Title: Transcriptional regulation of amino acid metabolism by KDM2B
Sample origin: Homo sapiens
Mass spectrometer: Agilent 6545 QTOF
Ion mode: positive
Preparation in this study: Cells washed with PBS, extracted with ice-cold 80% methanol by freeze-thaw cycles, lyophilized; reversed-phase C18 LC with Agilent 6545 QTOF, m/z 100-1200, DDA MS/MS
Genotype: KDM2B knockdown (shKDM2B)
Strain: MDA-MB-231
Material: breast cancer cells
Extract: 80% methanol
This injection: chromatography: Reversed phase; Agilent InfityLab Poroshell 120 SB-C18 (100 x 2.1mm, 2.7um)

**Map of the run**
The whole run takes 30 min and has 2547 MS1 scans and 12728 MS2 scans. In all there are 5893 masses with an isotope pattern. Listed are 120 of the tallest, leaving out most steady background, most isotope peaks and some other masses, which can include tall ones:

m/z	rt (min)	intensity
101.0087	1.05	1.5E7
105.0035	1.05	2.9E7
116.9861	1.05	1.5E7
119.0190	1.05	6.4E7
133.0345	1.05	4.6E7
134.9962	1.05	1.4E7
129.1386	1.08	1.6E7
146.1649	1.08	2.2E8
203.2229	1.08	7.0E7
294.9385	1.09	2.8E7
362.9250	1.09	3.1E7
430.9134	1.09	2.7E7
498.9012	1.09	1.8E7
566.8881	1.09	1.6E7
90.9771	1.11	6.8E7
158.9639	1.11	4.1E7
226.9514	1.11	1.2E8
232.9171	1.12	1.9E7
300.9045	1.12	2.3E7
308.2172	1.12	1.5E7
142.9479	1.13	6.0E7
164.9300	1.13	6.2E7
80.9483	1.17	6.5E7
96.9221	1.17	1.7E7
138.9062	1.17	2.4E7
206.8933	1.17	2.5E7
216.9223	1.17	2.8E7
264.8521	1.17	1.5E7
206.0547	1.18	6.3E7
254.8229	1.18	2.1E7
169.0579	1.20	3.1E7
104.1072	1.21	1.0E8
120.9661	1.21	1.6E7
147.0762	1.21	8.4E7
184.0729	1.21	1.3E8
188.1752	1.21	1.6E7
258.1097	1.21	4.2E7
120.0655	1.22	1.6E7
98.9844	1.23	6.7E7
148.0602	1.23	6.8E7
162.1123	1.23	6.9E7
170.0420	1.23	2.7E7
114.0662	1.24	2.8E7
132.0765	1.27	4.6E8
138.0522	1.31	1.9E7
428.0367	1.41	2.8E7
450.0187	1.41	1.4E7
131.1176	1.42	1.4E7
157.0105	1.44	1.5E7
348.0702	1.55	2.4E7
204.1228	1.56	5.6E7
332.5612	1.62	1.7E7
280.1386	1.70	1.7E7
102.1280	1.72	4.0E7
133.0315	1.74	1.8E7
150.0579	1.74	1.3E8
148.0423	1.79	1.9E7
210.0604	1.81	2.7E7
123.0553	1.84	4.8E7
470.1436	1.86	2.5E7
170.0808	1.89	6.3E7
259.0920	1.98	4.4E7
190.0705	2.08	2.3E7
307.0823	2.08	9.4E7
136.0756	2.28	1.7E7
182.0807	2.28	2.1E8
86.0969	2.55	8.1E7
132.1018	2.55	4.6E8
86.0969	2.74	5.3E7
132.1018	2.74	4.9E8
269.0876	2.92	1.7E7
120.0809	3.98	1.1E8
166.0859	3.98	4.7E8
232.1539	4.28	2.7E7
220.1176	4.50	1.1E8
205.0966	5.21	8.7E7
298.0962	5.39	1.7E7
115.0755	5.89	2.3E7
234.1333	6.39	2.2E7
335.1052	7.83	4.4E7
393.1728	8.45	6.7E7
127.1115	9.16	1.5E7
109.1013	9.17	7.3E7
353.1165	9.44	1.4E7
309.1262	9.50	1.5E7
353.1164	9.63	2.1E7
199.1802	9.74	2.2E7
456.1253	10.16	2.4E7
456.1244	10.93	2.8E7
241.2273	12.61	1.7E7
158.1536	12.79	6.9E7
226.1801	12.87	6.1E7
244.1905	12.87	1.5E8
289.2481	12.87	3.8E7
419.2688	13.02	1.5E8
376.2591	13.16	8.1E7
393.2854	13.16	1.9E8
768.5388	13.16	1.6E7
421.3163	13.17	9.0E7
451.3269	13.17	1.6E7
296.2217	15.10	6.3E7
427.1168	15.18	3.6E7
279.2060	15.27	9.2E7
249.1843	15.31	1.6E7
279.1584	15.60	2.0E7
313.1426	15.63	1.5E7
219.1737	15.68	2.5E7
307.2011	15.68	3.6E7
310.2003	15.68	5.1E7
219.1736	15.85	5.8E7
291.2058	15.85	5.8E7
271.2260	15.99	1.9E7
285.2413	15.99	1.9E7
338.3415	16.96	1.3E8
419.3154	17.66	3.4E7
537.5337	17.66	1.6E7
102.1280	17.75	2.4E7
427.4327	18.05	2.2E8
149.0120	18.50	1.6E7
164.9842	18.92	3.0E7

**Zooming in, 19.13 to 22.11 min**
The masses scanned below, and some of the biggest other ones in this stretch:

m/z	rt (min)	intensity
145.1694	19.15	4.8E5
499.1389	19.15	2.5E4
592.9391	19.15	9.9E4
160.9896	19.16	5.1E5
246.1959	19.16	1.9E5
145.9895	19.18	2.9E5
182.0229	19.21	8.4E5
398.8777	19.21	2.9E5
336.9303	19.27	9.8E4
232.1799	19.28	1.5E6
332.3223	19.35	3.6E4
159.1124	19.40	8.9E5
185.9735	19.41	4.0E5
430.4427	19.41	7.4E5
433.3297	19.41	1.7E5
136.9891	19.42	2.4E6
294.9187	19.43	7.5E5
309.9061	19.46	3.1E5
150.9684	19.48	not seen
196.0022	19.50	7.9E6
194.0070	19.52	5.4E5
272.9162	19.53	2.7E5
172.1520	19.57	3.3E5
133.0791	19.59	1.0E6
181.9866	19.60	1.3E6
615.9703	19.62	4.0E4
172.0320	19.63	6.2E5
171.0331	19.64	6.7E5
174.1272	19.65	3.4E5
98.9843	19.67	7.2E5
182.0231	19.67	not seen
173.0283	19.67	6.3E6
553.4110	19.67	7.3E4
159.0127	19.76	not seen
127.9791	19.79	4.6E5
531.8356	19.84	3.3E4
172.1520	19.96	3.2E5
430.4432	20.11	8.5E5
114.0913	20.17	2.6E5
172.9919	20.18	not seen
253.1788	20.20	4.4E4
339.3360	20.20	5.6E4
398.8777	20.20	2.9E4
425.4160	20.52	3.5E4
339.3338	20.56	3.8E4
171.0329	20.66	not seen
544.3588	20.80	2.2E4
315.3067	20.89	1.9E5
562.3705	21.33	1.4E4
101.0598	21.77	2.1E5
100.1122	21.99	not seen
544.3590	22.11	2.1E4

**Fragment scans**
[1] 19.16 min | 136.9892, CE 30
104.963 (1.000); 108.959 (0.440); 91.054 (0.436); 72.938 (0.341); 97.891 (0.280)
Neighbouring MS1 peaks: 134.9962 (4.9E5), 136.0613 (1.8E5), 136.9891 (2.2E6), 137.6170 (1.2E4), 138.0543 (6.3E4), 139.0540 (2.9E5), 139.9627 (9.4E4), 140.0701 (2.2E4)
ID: Likely inorganic or metal-containing ion. Confidence 0.80.

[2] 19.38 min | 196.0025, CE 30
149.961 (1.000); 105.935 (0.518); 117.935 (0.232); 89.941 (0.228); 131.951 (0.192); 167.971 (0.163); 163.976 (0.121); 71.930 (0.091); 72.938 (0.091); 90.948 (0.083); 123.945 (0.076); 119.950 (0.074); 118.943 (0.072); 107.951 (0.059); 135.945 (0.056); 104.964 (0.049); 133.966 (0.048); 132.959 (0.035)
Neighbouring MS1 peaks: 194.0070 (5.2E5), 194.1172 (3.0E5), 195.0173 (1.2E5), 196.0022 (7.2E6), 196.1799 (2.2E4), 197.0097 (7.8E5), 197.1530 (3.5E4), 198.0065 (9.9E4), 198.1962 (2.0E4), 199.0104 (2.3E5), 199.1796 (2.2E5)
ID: Likely inorganic or metal-containing ion. Confidence 0.80.

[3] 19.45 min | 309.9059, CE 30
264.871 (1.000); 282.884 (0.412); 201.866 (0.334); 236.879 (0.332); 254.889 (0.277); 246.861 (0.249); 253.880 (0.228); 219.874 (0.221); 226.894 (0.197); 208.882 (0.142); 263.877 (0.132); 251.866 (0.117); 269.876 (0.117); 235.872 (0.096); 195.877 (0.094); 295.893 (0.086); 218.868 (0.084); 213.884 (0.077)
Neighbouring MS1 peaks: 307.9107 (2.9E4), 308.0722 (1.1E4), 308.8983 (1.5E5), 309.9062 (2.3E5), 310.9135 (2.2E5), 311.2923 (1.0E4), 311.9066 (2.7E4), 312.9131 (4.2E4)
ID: Likely inorganic or metal-containing ion. Confidence 0.80.

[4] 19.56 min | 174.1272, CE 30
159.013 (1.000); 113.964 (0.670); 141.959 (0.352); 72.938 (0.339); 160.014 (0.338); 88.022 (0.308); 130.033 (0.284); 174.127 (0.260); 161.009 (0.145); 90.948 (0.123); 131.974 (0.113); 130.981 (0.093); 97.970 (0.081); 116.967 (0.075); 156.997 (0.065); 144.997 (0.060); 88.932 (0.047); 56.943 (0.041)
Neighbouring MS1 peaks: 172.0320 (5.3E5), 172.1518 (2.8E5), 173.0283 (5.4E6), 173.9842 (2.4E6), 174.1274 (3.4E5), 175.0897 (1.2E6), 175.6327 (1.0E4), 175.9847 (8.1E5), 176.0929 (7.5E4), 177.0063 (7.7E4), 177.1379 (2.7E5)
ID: Best ion formula, uncertain: C12H16N+. This spectrum alone may not be enough to confirm it. Much of the strong signal is not assigned to this ion. The spectrum may be mixed.

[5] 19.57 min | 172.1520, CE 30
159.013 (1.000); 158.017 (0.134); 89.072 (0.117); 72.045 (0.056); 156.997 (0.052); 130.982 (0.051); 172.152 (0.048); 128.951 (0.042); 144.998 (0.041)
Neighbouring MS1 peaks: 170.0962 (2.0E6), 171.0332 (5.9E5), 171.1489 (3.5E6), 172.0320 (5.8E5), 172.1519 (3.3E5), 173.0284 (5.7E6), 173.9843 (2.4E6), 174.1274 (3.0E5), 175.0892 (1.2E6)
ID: Ion formula C9H19N2O+; adduct and structure open. What was isolated is the M+1 isotope of that ion. The spectrum may be mixed.

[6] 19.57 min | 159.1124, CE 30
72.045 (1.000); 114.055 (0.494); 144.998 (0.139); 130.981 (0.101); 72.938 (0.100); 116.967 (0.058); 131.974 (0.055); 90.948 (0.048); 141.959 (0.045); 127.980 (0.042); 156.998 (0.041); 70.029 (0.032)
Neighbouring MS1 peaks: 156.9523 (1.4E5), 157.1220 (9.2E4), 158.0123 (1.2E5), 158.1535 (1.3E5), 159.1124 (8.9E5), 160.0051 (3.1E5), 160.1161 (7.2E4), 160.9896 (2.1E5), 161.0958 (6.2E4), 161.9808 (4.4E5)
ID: Tentatively N,N-dimethylmorpholine-4-carboxamide, CN(C)C(=O)N1CCOCC1 or a related isomer (C7H14N2O2, [M+H]+). Confidence 0.51.
Peaks:
  72.045 = C3H6NO+ loss of C4H9NO
  114.055 = C5H8NO2+ loss of C2H7N
Possible structures for C7H14N2O2 [M+H]+ (probability):
  N,N-dimethylmorpholine-4-carboxamide, CN(C)C(=O)N1CCOCC1: 0.48
  none of these: 0.52

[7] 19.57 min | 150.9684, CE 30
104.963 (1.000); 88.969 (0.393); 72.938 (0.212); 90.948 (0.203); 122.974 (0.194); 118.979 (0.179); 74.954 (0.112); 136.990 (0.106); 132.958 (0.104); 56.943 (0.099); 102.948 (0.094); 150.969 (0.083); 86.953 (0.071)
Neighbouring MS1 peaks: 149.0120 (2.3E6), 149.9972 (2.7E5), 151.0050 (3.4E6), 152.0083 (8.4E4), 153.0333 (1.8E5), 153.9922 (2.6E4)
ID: Likely inorganic or metal-containing ion. Confidence 0.80.

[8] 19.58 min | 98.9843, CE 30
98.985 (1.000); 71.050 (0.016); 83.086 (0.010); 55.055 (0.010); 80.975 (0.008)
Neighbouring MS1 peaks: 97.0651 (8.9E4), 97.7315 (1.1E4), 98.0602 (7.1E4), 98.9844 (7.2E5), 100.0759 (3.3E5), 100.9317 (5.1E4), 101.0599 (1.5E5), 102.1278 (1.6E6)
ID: Ion formula C2H4KO2+; adduct and structure open. Possibly formed in the source.

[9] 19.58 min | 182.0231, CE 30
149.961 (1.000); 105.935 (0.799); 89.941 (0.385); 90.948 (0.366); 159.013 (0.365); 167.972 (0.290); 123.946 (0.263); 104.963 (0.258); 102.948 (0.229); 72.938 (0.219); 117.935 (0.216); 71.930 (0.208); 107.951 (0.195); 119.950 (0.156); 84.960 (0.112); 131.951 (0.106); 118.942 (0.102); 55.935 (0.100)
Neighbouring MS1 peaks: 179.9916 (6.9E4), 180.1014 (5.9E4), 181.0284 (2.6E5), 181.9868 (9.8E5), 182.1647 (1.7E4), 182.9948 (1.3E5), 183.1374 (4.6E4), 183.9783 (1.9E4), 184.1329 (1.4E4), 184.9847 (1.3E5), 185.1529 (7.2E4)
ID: Likely inorganic or metal-containing ion. Confidence 0.80.

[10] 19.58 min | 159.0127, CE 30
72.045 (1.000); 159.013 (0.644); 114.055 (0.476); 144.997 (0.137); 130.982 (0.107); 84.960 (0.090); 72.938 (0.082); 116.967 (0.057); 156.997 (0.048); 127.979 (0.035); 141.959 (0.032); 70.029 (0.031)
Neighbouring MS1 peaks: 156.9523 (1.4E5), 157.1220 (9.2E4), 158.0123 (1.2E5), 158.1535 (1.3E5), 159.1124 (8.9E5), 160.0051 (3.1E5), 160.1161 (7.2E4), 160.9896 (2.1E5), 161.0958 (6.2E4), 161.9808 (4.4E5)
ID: Mass differences fit C2H4 to 130.982.

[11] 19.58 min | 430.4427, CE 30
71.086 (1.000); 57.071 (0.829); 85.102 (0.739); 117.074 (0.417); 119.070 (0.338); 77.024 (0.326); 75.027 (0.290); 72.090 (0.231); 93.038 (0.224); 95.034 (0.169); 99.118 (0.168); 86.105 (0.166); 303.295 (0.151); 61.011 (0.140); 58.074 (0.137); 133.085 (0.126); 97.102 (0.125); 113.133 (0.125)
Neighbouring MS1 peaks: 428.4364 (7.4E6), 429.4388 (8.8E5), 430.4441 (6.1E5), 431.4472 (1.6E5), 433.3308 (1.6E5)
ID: Low-mass fragments fit 119.070 C5H11O3+, 113.133 C8H17+, 99.118 C7H15+, 97.102 C7H13+, 85.102 C6H13+, 77.024 C2H5O3+, 71.086 C5H11+.

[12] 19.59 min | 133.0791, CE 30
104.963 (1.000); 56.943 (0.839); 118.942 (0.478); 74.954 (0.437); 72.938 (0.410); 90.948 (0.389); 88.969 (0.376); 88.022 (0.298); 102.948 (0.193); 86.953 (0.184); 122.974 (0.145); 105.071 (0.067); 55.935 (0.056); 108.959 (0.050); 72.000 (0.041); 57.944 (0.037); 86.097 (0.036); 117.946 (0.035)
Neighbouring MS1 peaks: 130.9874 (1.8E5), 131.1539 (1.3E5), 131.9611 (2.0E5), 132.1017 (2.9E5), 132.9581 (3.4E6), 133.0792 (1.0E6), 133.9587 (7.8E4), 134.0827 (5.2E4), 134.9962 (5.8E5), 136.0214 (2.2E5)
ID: Likely inorganic or metal-containing ion. Confidence 0.80. The spectrum may be mixed.

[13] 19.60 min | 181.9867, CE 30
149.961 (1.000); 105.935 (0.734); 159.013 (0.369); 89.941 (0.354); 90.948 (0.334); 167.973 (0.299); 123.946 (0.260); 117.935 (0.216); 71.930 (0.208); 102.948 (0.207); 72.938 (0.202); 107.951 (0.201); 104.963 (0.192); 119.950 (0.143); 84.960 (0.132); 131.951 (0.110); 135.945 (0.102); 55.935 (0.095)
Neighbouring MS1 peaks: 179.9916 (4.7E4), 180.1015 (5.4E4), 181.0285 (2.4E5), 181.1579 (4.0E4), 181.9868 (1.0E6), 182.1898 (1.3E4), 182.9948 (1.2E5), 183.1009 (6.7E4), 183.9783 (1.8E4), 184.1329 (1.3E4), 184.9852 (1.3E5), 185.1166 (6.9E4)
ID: Likely inorganic or metal-containing ion. Confidence 0.80.

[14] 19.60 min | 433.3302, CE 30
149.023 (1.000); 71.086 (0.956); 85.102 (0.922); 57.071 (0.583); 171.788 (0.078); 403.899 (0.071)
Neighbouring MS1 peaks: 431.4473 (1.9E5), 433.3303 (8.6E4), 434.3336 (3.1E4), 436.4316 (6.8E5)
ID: C27H45O4+; most likely C27H44O4 as [M+H]+. No structure assigned. Confidence 0.92.
Peaks:
  57.071 = C4H9+
  71.086 = C5H11+
  85.102 = C6H13+
  149.023 = C8H5O3+
Possible structures for C27H44O4 [M+H]+ (probability):
  CC(C)CCCCCCCOC(=O)c1ccccc1C(=O)OCCCCCCC(C)C: 0.14
  2-O-decyl 1-O-nonyl benzene-1,2-dicarboxylate, CCCCCCCCCCOC(=O)c1ccccc1C(=O)OCCCCCCCCC: 0.09
  none of these: 0.77

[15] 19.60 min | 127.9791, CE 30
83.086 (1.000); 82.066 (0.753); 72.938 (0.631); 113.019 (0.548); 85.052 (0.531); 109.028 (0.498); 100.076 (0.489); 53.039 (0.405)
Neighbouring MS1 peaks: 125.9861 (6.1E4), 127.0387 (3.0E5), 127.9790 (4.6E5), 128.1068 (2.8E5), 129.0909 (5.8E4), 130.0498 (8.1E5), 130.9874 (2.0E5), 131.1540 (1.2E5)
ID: Likely iron adduct ion: FeC3H6NO+. This scan alone may not settle the call. Confidence 0.92.

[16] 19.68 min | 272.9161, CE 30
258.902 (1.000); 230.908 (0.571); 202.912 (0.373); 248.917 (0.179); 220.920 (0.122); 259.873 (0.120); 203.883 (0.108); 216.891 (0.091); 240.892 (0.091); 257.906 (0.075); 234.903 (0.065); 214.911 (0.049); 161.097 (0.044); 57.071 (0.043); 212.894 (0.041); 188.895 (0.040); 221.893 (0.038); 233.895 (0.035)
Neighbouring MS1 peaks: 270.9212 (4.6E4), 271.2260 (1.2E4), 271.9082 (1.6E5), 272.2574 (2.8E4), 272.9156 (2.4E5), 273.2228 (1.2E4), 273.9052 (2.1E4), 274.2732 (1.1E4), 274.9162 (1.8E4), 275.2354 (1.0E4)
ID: Likely inorganic or metal-containing ion. Confidence 0.80.

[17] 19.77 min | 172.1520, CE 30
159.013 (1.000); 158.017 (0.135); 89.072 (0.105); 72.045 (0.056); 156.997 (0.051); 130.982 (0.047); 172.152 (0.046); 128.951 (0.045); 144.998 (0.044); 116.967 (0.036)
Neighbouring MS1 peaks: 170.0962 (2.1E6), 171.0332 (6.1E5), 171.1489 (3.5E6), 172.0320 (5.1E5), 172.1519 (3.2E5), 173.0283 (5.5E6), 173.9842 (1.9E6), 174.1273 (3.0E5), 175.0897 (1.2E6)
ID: Best ion formula, uncertain: C9H19N2O+. What was isolated is the M+1 isotope of that ion. The spectrum may be mixed.

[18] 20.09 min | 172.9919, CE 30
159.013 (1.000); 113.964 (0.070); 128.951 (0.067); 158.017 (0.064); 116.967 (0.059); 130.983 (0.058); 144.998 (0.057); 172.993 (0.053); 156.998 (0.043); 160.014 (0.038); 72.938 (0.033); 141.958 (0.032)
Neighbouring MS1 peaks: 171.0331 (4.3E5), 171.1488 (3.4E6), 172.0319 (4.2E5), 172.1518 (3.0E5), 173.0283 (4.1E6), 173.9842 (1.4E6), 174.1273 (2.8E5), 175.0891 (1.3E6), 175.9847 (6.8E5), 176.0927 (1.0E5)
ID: Likely inorganic or metal-containing ion. Confidence 0.80.

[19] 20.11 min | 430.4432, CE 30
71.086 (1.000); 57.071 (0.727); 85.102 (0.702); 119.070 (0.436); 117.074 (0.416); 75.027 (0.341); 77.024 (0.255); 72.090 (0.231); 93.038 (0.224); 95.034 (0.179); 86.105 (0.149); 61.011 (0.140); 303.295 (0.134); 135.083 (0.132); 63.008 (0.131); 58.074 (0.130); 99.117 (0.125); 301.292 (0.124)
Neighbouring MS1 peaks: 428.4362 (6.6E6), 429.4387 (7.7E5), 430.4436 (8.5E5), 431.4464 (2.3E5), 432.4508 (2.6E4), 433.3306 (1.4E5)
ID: Low-mass fragments fit 119.070 C5H11O3+, 99.117 C7H15+, 85.102 C6H13+, 77.024 C2H5O3+.

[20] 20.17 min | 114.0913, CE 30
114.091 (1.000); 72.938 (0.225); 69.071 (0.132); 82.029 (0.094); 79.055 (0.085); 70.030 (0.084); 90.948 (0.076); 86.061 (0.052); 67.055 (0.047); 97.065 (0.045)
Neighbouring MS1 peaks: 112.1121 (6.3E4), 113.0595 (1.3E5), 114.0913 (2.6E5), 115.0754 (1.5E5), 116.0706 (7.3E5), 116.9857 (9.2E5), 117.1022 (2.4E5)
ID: Ion formula C6H12NO+; adduct and structure open. Confidence 1.00.
Peaks:
  67.055 = C5H7+ loss of CH5NO
  69.071 = C5H9+ loss of CH3NO
  70.030 = C3H4NO+ loss of C3H8
  79.055 = C6H7+ loss of H2O + NH3
  86.061 = C4H8NO+ loss of C2H4
  97.065 = C6H9O+ loss of NH3
  114.091 = precursor

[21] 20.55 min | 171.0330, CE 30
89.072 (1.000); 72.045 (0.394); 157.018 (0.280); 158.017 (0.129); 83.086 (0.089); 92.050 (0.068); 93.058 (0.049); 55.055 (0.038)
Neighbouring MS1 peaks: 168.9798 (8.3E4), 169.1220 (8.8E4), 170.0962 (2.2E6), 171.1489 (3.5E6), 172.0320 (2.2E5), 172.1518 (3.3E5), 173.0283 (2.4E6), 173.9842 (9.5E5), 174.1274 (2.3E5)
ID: Low-mass fragments fit 92.050 C6H6N+.

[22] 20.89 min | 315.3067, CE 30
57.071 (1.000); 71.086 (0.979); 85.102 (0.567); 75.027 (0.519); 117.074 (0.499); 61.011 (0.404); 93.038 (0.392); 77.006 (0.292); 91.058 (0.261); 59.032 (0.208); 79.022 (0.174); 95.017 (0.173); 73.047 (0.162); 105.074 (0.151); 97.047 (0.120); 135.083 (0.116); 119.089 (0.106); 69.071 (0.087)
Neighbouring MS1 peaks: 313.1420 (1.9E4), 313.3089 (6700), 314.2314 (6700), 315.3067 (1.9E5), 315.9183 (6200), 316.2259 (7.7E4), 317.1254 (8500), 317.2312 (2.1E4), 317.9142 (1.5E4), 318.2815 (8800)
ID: Low-mass fragments fit 85.102 C6H13+, 71.086 C5H11+.

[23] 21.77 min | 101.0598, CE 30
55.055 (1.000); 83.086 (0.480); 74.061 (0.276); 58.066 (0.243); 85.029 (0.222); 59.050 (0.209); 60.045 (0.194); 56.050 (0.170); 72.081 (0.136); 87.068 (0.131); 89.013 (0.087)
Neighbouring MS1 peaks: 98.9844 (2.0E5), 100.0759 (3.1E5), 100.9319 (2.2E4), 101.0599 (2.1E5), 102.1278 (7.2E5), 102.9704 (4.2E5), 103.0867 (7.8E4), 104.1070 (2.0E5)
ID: Best ion formula, uncertain: C5H9O2+. This spectrum alone may not be enough to confirm it.

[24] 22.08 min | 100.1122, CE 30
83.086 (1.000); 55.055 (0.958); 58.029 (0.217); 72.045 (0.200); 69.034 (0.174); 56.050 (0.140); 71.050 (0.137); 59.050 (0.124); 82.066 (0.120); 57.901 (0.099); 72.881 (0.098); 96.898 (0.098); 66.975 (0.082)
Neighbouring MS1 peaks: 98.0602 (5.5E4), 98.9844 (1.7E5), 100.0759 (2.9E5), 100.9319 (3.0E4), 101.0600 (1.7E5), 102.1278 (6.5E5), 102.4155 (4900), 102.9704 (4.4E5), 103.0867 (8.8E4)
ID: Tentatively Cyclohexylamine, NC1CCCCC1 (C6H13N, [M+H]+). Confidence 0.68. Class: Organonitrogen compounds. This scan alone may not settle the call.
Peaks:
  55.055 = C4H7+ loss of C2H7N
  56.050 = C3H6N+ loss of C3H8
  83.086 = C6H11+ loss of NH3
Possible structures for C6H13N [M+H]+ (probability):
  Cyclohexylamine, NC1CCCCC1: 0.68
  none of these: 0.32

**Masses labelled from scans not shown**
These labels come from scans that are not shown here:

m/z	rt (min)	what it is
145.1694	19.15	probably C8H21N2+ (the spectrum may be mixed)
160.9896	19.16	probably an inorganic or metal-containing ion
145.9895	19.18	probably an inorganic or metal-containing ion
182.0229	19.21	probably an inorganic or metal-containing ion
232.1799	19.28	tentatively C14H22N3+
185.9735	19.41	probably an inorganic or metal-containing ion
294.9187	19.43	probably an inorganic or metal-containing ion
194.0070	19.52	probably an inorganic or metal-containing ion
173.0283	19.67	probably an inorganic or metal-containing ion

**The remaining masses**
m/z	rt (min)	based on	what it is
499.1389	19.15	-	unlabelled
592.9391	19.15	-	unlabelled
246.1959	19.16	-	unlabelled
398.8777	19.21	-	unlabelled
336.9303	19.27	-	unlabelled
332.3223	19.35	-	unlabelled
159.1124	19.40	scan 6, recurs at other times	tentatively N,N-dimethylmorpholine-4-carboxamide or an isomer, C7H14N2O2 [M+H]+ (perhaps background, or a peak's tail)
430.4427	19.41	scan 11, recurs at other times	unlabelled (perhaps background, or a peak's tail)
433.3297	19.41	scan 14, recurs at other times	probably C27H44O4 [M+H]+ (perhaps background, or a peak's tail)
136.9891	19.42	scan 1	probably an inorganic or metal-containing ion
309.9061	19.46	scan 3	probably an inorganic or metal-containing ion
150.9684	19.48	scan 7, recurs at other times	probably an inorganic or metal-containing ion (not in the survey scan, so doubtful) (perhaps background, or a peak's tail)
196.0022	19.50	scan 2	probably an inorganic or metal-containing ion
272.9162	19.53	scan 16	probably an inorganic or metal-containing ion
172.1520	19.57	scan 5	perhaps an isotope peak of C9H19N2O+
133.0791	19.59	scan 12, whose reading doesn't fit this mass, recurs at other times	unlabelled (perhaps background, or a peak's tail)
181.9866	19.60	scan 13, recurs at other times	probably an inorganic or metal-containing ion (perhaps background, or a peak's tail)
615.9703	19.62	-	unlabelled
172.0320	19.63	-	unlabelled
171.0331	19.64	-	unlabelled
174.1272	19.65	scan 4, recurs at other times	tentatively C12H16N+ (the spectrum may be mixed) (perhaps background, or a peak's tail)
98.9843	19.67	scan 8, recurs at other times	probably C2H4KO2+ (perhaps background, or a peak's tail)
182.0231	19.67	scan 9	probably an inorganic or metal-containing ion (not in the survey scan, so doubtful)
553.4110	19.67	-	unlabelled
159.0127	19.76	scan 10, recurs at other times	unlabelled (perhaps background, or a peak's tail)
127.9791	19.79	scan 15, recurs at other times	probably an iron adduct ion (perhaps background, or a peak's tail)
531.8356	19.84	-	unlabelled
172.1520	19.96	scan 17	perhaps an isotope peak of C9H19N2O+
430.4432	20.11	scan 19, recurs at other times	unlabelled (perhaps background, or a peak's tail)
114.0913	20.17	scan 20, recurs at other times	C6H12NO+ (perhaps background, or a peak's tail)
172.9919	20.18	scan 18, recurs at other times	probably an inorganic or metal-containing ion (not in the survey scan, so doubtful) (perhaps background, or a peak's tail)
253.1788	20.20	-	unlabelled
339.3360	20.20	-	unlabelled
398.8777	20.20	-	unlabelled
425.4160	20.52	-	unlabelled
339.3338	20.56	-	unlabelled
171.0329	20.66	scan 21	unlabelled
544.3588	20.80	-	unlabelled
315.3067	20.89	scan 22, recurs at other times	unlabelled (perhaps background, or a peak's tail)
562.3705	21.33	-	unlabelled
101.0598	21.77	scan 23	tentatively C5H9O2+
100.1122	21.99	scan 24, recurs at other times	tentatively Cyclohexylamine, C6H13N [M+H]+, usually a lab contaminant (not in the survey scan, so doubtful) (perhaps background, or a peak's tail)
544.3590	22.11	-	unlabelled